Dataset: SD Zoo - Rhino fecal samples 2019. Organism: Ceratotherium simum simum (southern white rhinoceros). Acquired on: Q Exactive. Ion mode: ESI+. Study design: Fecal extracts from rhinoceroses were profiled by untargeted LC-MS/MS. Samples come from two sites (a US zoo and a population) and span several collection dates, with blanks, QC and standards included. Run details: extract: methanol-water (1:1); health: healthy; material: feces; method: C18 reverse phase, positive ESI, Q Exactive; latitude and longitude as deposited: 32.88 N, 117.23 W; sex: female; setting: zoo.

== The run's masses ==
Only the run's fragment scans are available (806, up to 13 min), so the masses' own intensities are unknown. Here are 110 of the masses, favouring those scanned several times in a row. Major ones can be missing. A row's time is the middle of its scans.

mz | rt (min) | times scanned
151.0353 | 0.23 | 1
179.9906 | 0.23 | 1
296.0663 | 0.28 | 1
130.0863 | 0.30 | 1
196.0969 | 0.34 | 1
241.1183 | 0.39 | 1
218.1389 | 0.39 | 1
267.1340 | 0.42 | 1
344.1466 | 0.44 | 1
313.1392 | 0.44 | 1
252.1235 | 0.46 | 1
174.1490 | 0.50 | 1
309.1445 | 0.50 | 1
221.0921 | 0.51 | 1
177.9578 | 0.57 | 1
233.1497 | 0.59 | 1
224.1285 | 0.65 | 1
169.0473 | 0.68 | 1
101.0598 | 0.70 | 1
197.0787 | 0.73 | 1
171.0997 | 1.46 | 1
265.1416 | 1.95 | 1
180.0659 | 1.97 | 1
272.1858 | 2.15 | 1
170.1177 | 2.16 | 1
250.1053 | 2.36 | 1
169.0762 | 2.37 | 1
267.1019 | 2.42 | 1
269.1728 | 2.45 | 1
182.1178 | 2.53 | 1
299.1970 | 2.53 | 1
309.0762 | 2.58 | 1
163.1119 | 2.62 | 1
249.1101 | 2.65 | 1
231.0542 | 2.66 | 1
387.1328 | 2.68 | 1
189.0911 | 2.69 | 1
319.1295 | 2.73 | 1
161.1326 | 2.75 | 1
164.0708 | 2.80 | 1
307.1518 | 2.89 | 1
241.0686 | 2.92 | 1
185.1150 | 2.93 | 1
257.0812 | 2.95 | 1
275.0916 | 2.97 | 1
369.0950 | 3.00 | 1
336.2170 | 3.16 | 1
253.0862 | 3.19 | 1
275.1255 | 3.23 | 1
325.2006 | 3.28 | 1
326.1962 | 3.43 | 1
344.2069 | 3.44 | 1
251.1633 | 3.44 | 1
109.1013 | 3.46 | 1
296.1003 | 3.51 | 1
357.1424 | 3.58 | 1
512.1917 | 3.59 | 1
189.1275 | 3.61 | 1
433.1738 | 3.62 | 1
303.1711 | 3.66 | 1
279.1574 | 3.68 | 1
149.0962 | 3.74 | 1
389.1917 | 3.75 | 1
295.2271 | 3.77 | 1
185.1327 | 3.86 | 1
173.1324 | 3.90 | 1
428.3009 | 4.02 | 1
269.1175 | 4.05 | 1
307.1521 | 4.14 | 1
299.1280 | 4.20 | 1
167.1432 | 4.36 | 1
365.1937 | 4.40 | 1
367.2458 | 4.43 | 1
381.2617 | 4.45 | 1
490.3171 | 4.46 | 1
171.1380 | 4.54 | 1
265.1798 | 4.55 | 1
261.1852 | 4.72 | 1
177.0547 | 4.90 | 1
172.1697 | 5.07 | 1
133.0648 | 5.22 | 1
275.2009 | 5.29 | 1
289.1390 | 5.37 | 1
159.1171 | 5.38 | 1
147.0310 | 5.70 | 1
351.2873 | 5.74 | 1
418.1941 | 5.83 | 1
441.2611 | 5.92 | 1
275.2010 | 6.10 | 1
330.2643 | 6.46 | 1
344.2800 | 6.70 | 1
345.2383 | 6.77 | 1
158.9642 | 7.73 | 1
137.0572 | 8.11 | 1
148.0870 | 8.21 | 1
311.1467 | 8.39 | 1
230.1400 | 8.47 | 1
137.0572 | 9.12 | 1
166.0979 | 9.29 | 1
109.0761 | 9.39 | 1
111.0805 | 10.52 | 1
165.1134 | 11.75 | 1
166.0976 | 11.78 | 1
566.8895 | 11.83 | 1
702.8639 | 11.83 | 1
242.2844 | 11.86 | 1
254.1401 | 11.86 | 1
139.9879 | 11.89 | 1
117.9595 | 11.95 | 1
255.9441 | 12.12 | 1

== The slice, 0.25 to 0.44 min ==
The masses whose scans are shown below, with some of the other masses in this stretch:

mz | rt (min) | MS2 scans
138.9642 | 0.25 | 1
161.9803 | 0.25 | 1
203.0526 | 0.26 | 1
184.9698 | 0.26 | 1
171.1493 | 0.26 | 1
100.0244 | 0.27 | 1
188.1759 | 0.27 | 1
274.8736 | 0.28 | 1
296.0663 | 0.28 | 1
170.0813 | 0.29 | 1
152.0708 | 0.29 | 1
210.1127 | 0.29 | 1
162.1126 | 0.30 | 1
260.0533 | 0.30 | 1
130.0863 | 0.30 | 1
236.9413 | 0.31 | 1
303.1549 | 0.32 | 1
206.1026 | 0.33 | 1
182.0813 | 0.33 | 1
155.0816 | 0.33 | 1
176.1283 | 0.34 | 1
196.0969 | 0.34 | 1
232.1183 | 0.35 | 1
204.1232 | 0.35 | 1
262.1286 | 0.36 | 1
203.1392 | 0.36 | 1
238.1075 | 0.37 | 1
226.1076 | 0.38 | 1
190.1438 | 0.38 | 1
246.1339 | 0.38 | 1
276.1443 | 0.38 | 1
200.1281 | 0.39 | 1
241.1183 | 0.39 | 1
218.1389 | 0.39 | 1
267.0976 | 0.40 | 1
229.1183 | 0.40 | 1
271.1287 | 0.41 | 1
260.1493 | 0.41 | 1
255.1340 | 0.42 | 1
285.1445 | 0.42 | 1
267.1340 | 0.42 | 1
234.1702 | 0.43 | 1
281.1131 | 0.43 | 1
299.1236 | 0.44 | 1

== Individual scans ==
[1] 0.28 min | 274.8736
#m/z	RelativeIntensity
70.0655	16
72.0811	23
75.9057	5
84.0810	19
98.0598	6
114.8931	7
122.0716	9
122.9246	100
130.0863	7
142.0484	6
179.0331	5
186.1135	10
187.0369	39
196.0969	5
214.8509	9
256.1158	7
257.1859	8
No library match. No formula scored well. By mass alone: 72.0811 C4H10N+, 70.0655 C4H8N+. Possible markers: 70.0655 (proline immonium).

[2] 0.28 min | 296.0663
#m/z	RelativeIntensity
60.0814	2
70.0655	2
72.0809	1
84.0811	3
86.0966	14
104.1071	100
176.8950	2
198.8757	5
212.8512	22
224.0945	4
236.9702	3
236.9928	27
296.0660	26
C8H20NO6P, seen as [M+K]+; assigned to Glycero-3-phosphocholine, C[N+](C)(C)CCOP(=O)([O-])OCC(O)CO. Confidence 0.90. Likely class: Glycerophospholipids.
Peak formulas, by exact mass:
- 86.0966 C5H12N+
- 104.1071 C5H14NO+ choline
- 236.9928 C5H11KO6P+ (*CCOP(=O)([O-])OCC(O)CO)
- 296.0660 C8H20KNO6P+ (precursor)
Possible structures for C8H20NO6P [M+K]+ (probability):
- Glycero-3-phosphocholine, C[N+](C)(C)CCOP(=O)([O-])OCC(O)CO: 0.90
- other: 0.10

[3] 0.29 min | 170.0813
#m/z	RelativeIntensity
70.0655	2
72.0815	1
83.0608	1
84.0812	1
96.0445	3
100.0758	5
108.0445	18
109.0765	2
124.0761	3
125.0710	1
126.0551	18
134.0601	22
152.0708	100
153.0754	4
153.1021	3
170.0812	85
Ion formula C8H12NO3+; adduct and structure open. Confidence 1.00. Likely class: Pyridines and derivatives.
Peak formulas, by exact mass:
- 100.0758 C5H10NO+
- 108.0445 C6H6NO+
- 126.0551 C6H8NO2+
- 134.0601 C8H8NO+
- 152.0708 C8H10NO2+
- 170.0812 C8H12NO3+ (precursor)

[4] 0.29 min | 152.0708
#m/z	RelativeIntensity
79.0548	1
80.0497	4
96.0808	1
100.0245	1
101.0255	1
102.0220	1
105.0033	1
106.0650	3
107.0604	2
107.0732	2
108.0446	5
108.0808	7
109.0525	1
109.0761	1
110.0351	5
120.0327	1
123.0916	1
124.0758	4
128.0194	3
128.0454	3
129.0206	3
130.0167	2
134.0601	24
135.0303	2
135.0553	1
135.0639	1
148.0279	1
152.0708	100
Ion formula C8H10NO2+; adduct and structure open. Confidence 1.00.
Peak formulas, by exact mass:
- 80.0497 C5H6N+
- 106.0650 C7H8N+
- 108.0446 C6H6NO+
- 108.0808 C7H10N+
- 124.0758 C7H10NO+
- 134.0601 C8H8NO+
- 152.0708 C8H10NO2+ (precursor)

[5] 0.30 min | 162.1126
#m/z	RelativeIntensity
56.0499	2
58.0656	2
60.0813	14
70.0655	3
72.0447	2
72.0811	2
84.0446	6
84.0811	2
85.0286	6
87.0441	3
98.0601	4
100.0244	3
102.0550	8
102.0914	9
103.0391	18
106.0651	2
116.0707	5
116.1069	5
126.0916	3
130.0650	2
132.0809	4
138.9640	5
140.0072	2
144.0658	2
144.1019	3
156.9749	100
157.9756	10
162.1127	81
Ion formula C7H16NO3+; adduct and structure open.

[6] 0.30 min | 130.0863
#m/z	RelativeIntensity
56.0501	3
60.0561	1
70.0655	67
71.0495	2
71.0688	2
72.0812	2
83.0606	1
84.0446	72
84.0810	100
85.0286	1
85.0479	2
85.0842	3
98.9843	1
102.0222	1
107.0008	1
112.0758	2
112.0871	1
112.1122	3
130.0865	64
Ion formula C6H12NO2+; adduct and structure open. Confidence 1.00.
Peak formulas, by exact mass:
- 70.0655 C4H8N+
- 84.0446 C4H6NO+
- 84.0810 C5H10N+
- 130.0865 C6H12NO2+ (precursor)

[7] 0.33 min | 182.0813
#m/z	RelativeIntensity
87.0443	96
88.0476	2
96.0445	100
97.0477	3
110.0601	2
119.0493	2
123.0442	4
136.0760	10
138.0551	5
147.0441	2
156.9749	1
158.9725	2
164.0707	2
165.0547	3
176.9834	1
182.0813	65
Ion formula C9H12NO3+; adduct and structure open. Confidence 1.00.
Peak formulas, by exact mass:
- 87.0443 C4H7O2+
- 96.0445 C5H6NO+
- 136.0760 C8H10NO+
- 138.0551 C7H8NO2+
- 182.0813 C9H12NO3+ (precursor)

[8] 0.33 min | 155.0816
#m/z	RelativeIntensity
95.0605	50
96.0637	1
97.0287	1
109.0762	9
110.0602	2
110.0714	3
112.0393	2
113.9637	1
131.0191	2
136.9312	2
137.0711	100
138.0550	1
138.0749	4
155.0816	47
Ion formula C7H11N2O2+; adduct and structure open. Confidence 1.00.
Peak formulas, by exact mass:
- 95.0605 C5H7N2+
- 109.0762 C6H9N2+
- 137.0711 C7H9N2O+
- 155.0816 C7H11N2O2+ (precursor)

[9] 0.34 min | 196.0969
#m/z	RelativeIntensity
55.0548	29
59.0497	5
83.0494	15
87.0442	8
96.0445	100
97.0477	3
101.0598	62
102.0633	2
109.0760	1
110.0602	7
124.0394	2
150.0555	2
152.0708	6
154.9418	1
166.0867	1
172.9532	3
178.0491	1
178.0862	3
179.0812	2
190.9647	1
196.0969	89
Ion formula C10H14NO3+; adduct and structure open. Confidence 0.99.
Peak formulas, by exact mass:
- 55.0548 C4H7+
- 59.0497 C3H7O+
- 83.0494 C5H7O+
- 87.0442 C4H7O2+
- 96.0445 C5H6NO+
- 101.0598 C5H9O2+
- 110.0602 C6H8NO+
- 152.0708 C8H10NO2+
- 196.0969 C10H14NO3+ (precursor)

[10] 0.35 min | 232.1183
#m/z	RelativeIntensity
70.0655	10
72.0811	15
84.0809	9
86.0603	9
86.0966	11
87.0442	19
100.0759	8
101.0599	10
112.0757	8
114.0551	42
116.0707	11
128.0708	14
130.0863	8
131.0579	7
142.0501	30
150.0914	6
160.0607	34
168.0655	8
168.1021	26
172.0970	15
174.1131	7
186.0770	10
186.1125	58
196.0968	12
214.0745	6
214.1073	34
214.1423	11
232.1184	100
Likely formula C10H17NO5 ([M+H]+, ion C10H18NO5+). Confidence 0.85.
Peak formulas, by exact mass:
- 70.0655 C4H8N+
- 72.0811 C4H10N+
- 84.0809 C5H10N+
- 86.0603 C4H8NO+
- 86.0966 C5H12N+
- 87.0442 C4H7O2+
- 100.0759 C5H10NO+
- 101.0599 C5H9O2+
- 112.0757 C6H10NO+
- 114.0551 C5H8NO2+
- 116.0707 C5H10NO2+
- 128.0708 C6H10NO2+
- 130.0863 C6H12NO2+
- 142.0501 C6H8NO3+
- 150.0914 C9H12NO+
- 160.0607 C6H10NO4+
- 168.0655 C8H10NO3+
- 168.1021 C9H14NO2+
- 172.0970 C8H14NO3+
- 174.1131 C8H16NO3+
- 186.0770 C8H12NO4+
- 186.1125 C9H16NO3+
- 196.0968 C10H14NO3+
- 214.1073 C10H16NO4+
- 232.1184 C10H18NO5+ (precursor)

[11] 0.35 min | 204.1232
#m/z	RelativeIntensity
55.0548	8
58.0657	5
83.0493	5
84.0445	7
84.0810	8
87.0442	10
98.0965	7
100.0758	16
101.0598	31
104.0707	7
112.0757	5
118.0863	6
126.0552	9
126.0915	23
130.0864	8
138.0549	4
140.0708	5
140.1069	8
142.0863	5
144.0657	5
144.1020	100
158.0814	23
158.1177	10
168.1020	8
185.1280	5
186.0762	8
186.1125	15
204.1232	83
Ion formula C9H18NO4+; adduct and structure open. Confidence 1.00.
Peak formulas, by exact mass:
- 55.0548 C4H7+
- 58.0657 C3H8N+
- 83.0493 C5H7O+
- 84.0445 C4H6NO+
- 84.0810 C5H10N+
- 87.0442 C4H7O2+
- 98.0965 C6H12N+
- 100.0758 C5H10NO+
- 101.0598 C5H9O2+
- 104.0707 C4H10NO2+
- 112.0757 C6H10NO+
- 118.0863 C5H12NO2+
- 126.0552 C6H8NO2+
- 126.0915 C7H12NO+
- 130.0864 C6H12NO2+
- 138.0549 C7H8NO2+
- 140.0708 C7H10NO2+
- 140.1069 C8H14NO+
- 142.0863 C7H12NO2+
- 144.0657 C6H10NO3+
- 144.1020 C7H14NO2+
- 158.0814 C7H12NO3+
- 158.1177 C8H16NO2+
- 168.1020 C9H14NO2+
- 186.1125 C9H16NO3+
- 204.1232 C9H18NO4+ (precursor)

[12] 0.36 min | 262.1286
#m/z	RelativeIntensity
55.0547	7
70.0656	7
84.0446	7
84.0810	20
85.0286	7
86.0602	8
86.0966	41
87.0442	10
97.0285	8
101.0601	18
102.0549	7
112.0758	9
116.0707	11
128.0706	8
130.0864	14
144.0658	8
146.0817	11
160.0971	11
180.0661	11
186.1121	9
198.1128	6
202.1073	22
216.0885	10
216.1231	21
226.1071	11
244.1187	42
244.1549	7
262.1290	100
Likely formula C11H19NO6 ([M+H]+, ion C11H20NO6+). Confidence 0.76.
Peak formulas, by exact mass:
- 55.0547 C4H7+
- 70.0656 C4H8N+
- 84.0446 C4H6NO+
- 84.0810 C5H10N+
- 85.0286 C4H5O2+
- 86.0602 C4H8NO+
- 86.0966 C5H12N+
- 87.0442 C4H7O2+
- 97.0285 C5H5O2+
- 101.0601 C5H9O2+
- 102.0549 C4H8NO2+
- 112.0758 C6H10NO+
- 116.0707 C5H10NO2+
- 128.0706 C6H10NO2+
- 130.0864 C6H12NO2+
- 144.0658 C6H10NO3+
- 146.0817 C6H12NO3+
- 160.0971 C7H14NO3+
- 180.0661 C9H10NO3+
- 186.1121 C9H16NO3+
- 198.1128 C10H16NO3+
- 202.1073 C9H16NO4+
- 216.1231 C10H18NO4+
- 226.1071 C11H16NO4+
- 244.1187 C11H18NO5+
- 262.1290 C11H20NO6+ (precursor)

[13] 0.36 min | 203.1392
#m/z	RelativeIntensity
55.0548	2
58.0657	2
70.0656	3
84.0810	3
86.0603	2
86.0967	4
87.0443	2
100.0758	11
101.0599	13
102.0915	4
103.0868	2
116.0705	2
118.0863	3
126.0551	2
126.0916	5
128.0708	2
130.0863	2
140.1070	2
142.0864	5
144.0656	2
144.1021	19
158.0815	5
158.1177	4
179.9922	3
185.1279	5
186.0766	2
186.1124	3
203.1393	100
Ion formula C9H19N2O3+; adduct and structure open. Confidence 0.99.
Peak formulas, by exact mass:
- 55.0548 C4H7+
- 58.0657 C3H8N+
- 70.0656 C4H8N+
- 84.0810 C5H10N+
- 86.0603 C4H8NO+
- 86.0967 C5H12N+
- 87.0443 C4H7O2+
- 100.0758 C5H10NO+
- 101.0599 C5H9O2+
- 102.0915 C5H12NO+
- 103.0868 C4H11N2O+
- 116.0705 C5H10NO2+
- 118.0863 C5H12NO2+
- 126.0551 C6H8NO2+
- 126.0916 C7H12NO+
- 128.0708 C6H10NO2+
- 130.0863 C6H12NO2+
- 140.1070 C8H14NO+
- 142.0864 C7H12NO2+
- 144.0656 C6H10NO3+
- 144.1021 C7H14NO2+
- 158.0815 C7H12NO3+
- 158.1177 C8H16NO2+
- 185.1279 C9H17N2O2+
- 186.1124 C9H16NO3+
- 203.1393 C9H19N2O3+ (precursor)

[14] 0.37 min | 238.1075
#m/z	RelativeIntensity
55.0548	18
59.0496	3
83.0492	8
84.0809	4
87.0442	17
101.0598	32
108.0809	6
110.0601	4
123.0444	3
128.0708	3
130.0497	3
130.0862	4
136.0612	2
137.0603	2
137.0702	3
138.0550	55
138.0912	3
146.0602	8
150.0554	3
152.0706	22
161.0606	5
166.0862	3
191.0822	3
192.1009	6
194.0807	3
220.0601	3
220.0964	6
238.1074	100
Ion formula C12H16NO4+; adduct and structure open. Confidence 1.00.
Peak formulas, by exact mass:
- 55.0548 C4H7+
- 59.0496 C3H7O+
- 83.0492 C5H7O+
- 84.0809 C5H10N+
- 87.0442 C4H7O2+
- 101.0598 C5H9O2+
- 108.0809 C7H10N+
- 110.0601 C6H8NO+
- 123.0444 C7H7O2+
- 128.0708 C6H10NO2+
- 130.0497 C5H8NO3+
- 130.0862 C6H12NO2+
- 136.0612 C4H10NO4+
- 137.0603 C8H9O2+
- 138.0550 C7H8NO2+
- 138.0912 C8H12NO+
- 146.0602 C9H8NO+
- 150.0554 C8H8NO2+
- 152.0706 C8H10NO2+
- 161.0606 C10H9O2+
- 166.0862 C9H12NO2+
- 194.0807 C10H12NO3+
- 220.0964 C12H14NO3+
- 238.1074 C12H16NO4+ (precursor)

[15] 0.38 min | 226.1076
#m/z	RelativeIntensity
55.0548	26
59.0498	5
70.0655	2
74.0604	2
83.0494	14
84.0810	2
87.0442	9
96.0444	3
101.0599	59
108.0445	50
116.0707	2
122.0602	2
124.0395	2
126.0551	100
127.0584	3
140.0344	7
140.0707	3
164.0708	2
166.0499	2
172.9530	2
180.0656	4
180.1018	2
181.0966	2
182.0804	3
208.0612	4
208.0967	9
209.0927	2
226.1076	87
Appears at about the same time as scan 12, and together they fit one molecule, C11H19NO6, as [M+H]+ there and [M+H-2H2O]+ here. The ion is then C11H16NO4+.
Peak formulas, by exact mass:
- 55.0548 C4H7+
- 59.0498 C3H7O+
- 83.0494 C5H7O+
- 87.0442 C4H7O2+
- 101.0599 C5H9O2+
- 108.0445 C6H6NO+
- 126.0551 C6H8NO2+
- 140.0344 C6H6NO3+
- 180.0656 C9H10NO3+
- 208.0967 C11H14NO3+
- 226.1076 C11H16NO4+ (precursor)

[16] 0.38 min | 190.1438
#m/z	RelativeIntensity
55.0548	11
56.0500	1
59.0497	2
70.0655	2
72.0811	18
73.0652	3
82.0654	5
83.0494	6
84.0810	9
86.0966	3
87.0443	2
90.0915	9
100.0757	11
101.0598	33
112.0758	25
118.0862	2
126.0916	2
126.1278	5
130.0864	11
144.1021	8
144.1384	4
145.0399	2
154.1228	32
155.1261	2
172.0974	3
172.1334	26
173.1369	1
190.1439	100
Likely formula C9H19NO3 ([M+H]+, ion C9H20NO3+). Confidence 0.99.
Peak formulas, by exact mass:
- 55.0548 C4H7+
- 56.0500 C3H6N+
- 59.0497 C3H7O+
- 70.0655 C4H8N+
- 72.0811 C4H10N+
- 73.0652 C4H9O+
- 82.0654 C5H8N+
- 83.0494 C5H7O+
- 84.0810 C5H10N+
- 86.0966 C5H12N+
- 87.0443 C4H7O2+
- 90.0915 C4H12NO+
- 100.0757 C5H10NO+
- 101.0598 C5H9O2+
- 112.0758 C6H10NO+
- 118.0862 C5H12NO2+
- 126.0916 C7H12NO+
- 126.1278 C8H16N+
- 130.0864 C6H12NO2+
- 144.1021 C7H14NO2+
- 144.1384 C8H18NO+
- 154.1228 C9H16NO+
- 172.1334 C9H18NO2+
- 190.1439 C9H20NO3+ (precursor)
Possible structures for C9H19NO3 [M+H]+ (probability):
- CC(O)C(C)NCCCCC(=O)O (in silico): 0.08
- 5-(4-hydroxybutylamino)pentanoic acid, O=C(O)CCCCNCCCCO: 0.07
- other: 0.85

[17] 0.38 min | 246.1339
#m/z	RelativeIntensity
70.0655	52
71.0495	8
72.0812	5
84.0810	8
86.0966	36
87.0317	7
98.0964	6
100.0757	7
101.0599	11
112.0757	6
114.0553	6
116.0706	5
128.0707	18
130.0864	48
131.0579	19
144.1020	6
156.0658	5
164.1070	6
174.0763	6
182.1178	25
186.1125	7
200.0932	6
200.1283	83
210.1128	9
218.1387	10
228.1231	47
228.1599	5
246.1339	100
Ion formula C11H20NO5+; adduct and structure open. Confidence 1.00. Likely class: Carboxylic acids and derivatives.
Peak formulas, by exact mass:
- 70.0655 C4H8N+
- 71.0495 C4H7O+
- 72.0812 C4H10N+
- 84.0810 C5H10N+
- 86.0966 C5H12N+
- 98.0964 C6H12N+
- 100.0757 C5H10NO+
- 101.0599 C5H9O2+
- 112.0757 C6H10NO+
- 114.0553 C5H8NO2+
- 116.0706 C5H10NO2+
- 128.0707 C6H10NO2+
- 130.0864 C6H12NO2+
- 144.1020 C7H14NO2+
- 156.0658 C7H10NO3+
- 164.1070 C10H14NO+
- 174.0763 C7H12NO4+
- 182.1178 C10H16NO2+
- 186.1125 C9H16NO3+
- 200.1283 C10H18NO3+
- 210.1128 C11H16NO3+
- 218.1387 C10H20NO4+
- 228.1231 C11H18NO4+
- 246.1339 C11H20NO5+ (precursor)

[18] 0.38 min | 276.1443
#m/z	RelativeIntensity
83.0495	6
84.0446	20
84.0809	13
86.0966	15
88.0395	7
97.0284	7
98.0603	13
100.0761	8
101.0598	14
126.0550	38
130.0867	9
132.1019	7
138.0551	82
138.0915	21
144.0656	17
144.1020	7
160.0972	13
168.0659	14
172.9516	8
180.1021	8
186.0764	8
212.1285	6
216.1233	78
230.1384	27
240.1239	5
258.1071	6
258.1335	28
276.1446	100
Ion formula C12H22NO6+; adduct and structure open. Confidence 0.98.
Peak formulas, by exact mass:
- 83.0495 C5H7O+
- 84.0446 C4H6NO+
- 84.0809 C5H10N+
- 86.0966 C5H12N+
- 88.0395 C3H6NO2+
- 97.0284 C5H5O2+
- 98.0603 C5H8NO+
- 100.0761 C5H10NO+
- 101.0598 C5H9O2+
- 126.0550 C6H8NO2+
- 130.0867 C6H12NO2+
- 132.1019 C6H14NO2+
- 138.0551 C7H8NO2+
- 138.0915 C8H12NO+
- 144.0656 C6H10NO3+
- 144.1020 C7H14NO2+
- 160.0972 C7H14NO3+
- 180.1021 C10H14NO2+
- 186.0764 C8H12NO4+
- 212.1285 C11H18NO3+
- 216.1233 C10H18NO4+
- 230.1384 C11H20NO4+
- 240.1239 C12H18NO4+
- 258.1335 C12H20NO5+
- 276.1446 C12H22NO6+ (precursor)

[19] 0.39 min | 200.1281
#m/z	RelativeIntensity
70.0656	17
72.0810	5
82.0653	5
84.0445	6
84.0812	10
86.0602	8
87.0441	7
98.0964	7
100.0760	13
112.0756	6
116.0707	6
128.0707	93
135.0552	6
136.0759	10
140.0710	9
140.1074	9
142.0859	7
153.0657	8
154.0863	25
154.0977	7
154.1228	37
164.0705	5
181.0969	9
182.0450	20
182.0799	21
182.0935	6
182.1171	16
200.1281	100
Ion formula C10H18NO3+; adduct and structure open. Confidence 0.99.
Peak formulas, by exact mass:
- 70.0656 C4H8N+
- 72.0810 C4H10N+
- 82.0653 C5H8N+
- 84.0445 C4H6NO+
- 84.0812 C5H10N+
- 86.0602 C4H8NO+
- 87.0441 C4H7O2+
- 98.0964 C6H12N+
- 100.0760 C5H10NO+
- 112.0756 C6H10NO+
- 116.0707 C5H10NO2+
- 128.0707 C6H10NO2+
- 136.0759 C8H10NO+
- 140.0710 C7H10NO2+
- 140.1074 C8H14NO+
- 142.0859 C7H12NO2+
- 154.0863 C8H12NO2+
- 154.1228 C9H16NO+
- 182.1171 C10H16NO2+
- 200.1281 C10H18NO3+ (precursor)

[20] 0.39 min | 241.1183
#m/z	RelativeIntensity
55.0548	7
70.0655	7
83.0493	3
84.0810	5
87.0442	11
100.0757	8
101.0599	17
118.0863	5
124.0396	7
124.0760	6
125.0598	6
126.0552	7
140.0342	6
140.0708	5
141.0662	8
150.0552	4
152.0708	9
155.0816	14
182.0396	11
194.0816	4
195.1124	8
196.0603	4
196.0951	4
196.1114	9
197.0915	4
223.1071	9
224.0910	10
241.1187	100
Ion formula C11H17N2O4+; adduct and structure open. Confidence 0.91.
Peak formulas, by exact mass:
- 55.0548 C4H7+
- 70.0655 C4H8N+
- 83.0493 C5H7O+
- 84.0810 C5H10N+
- 87.0442 C4H7O2+
- 100.0757 C5H10NO+
- 101.0599 C5H9O2+
- 118.0863 C5H12NO2+
- 124.0396 C6H6NO2+
- 124.0760 C7H10NO+
- 125.0598 C7H9O2+
- 126.0552 C6H8NO2+
- 140.0342 C6H6NO3+
- 140.0708 C7H10NO2+
- 141.0662 C6H9N2O2+
- 150.0552 C8H8NO2+
- 152.0708 C8H10NO2+
- 155.0816 C7H11N2O2+
- 194.0816 C10H12NO3+
- 195.1124 C10H15N2O2+
- 196.0603 C9H10NO4+
- 197.0915 C9H13N2O3+
- 223.1071 C11H15N2O3+
- 241.1187 C11H17N2O4+ (precursor)

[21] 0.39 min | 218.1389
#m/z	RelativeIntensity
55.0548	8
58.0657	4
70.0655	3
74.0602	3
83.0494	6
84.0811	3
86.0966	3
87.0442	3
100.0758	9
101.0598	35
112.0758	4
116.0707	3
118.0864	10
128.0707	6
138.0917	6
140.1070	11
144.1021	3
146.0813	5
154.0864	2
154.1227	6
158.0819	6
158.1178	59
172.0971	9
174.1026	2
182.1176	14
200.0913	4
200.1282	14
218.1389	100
Ion formula C10H20NO4+; adduct and structure open. Confidence 1.00.
Peak formulas, by exact mass:
- 55.0548 C4H7+
- 58.0657 C3H8N+
- 70.0655 C4H8N+
- 74.0602 C3H8NO+
- 83.0494 C5H7O+
- 84.0811 C5H10N+
- 86.0966 C5H12N+
- 87.0442 C4H7O2+
- 100.0758 C5H10NO+
- 101.0598 C5H9O2+
- 112.0758 C6H10NO+
- 116.0707 C5H10NO2+
- 118.0864 C5H12NO2+
- 128.0707 C6H10NO2+
- 138.0917 C8H12NO+
- 140.1070 C8H14NO+
- 144.1021 C7H14NO2+
- 146.0813 C6H12NO3+
- 154.0864 C8H12NO2+
- 154.1227 C9H16NO+
- 158.0819 C7H12NO3+
- 158.1178 C8H16NO2+
- 172.0971 C8H14NO3+
- 182.1176 C10H16NO2+
- 200.1282 C10H18NO3+
- 218.1389 C10H20NO4+ (precursor)

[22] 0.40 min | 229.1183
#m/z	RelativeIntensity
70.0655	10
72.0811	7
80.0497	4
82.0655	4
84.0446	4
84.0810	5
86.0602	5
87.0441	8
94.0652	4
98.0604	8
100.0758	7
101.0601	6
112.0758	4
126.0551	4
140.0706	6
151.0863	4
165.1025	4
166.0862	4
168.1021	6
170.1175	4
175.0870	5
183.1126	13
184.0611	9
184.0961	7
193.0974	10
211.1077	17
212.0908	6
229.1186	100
Ion formula C10H17N2O4+; adduct and structure open. Confidence 1.00.
Peak formulas, by exact mass:
- 70.0655 C4H8N+
- 72.0811 C4H10N+
- 80.0497 C5H6N+
- 82.0655 C5H8N+
- 84.0446 C4H6NO+
- 84.0810 C5H10N+
- 86.0602 C4H8NO+
- 87.0441 C4H7O2+
- 94.0652 C6H8N+
- 98.0604 C5H8NO+
- 100.0758 C5H10NO+
- 101.0601 C5H9O2+
- 112.0758 C6H10NO+
- 126.0551 C6H8NO2+
- 140.0706 C7H10NO2+
- 151.0863 C8H11N2O+
- 165.1025 C9H13N2O+
- 166.0862 C9H12NO2+
- 168.1021 C9H14NO2+
- 170.1175 C9H16NO2+
- 175.0870 C10H11N2O+
- 183.1126 C9H15N2O2+
- 184.0611 C8H10NO4+
- 184.0961 C9H14NO3+
- 193.0974 C10H13N2O2+
- 211.1077 C10H15N2O3+
- 229.1186 C10H17N2O4+ (precursor)

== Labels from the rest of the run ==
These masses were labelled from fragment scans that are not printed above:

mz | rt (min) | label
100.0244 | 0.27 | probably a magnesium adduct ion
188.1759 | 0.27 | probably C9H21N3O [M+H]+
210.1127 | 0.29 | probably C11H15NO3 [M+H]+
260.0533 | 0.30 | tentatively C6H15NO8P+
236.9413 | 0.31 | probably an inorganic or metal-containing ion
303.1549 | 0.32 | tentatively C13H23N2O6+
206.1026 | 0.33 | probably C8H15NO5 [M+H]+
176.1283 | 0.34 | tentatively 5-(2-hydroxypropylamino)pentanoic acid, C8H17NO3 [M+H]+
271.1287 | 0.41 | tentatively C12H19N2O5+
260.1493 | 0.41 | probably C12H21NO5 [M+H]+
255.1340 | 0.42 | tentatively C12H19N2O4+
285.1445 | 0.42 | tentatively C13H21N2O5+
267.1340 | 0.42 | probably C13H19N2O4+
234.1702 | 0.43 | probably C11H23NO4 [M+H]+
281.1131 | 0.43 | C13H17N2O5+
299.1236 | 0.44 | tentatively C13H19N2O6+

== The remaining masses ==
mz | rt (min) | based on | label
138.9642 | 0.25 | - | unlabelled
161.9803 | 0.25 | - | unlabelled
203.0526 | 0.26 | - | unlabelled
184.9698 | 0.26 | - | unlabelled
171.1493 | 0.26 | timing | probably [M+H-NH3]+ of the molecule that gives 188.1759 (C9H21N3O)
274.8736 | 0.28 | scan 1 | unlabelled
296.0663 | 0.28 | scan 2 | Glycero-3-phosphocholine, C8H20NO6P [M+K]+
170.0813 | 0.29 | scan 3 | C8H12NO3+
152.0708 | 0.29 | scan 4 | C8H10NO2+
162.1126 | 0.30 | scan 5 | probably C7H16NO3+
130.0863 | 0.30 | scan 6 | C6H12NO2+
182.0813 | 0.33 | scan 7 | C9H12NO3+
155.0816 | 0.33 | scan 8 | C7H11N2O2+
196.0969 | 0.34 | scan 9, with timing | probably [M+H-2H2O]+ of the molecule that gives 232.1183 (C10H17NO5)
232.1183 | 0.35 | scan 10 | probably C10H17NO5 [M+H]+
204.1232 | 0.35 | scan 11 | C9H18NO4+
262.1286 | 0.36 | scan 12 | probably C11H19NO6 [M+H]+
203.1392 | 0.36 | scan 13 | C9H19N2O3+
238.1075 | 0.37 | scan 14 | C12H16NO4+
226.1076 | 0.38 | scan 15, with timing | probably [M+H-2H2O]+ of the molecule that gives 262.1286 (C11H19NO6)
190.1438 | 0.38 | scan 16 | probably C9H19NO3 [M+H]+
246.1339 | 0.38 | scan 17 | C11H20NO5+
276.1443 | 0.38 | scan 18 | C12H22NO6+
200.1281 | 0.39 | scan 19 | C10H18NO3+
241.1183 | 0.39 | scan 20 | C11H17N2O4+
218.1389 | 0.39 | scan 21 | C10H20NO4+
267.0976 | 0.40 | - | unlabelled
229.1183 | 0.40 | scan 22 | C10H17N2O4+

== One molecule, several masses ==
- At 0.27 min, 2 masses probably come from one molecule, C9H21N3O: 188.1759 [M+H]+ and 171.1493 [M+H-NH3]+.
- At 0.35 min, 2 masses probably come from one molecule, C10H17NO5: 232.1183 [M+H]+ and 196.0969 [M+H-2H2O]+.
- At 0.36 min, 2 masses probably come from one molecule, C11H19NO6: 262.1286 [M+H]+ and 226.1076 [M+H-2H2O]+.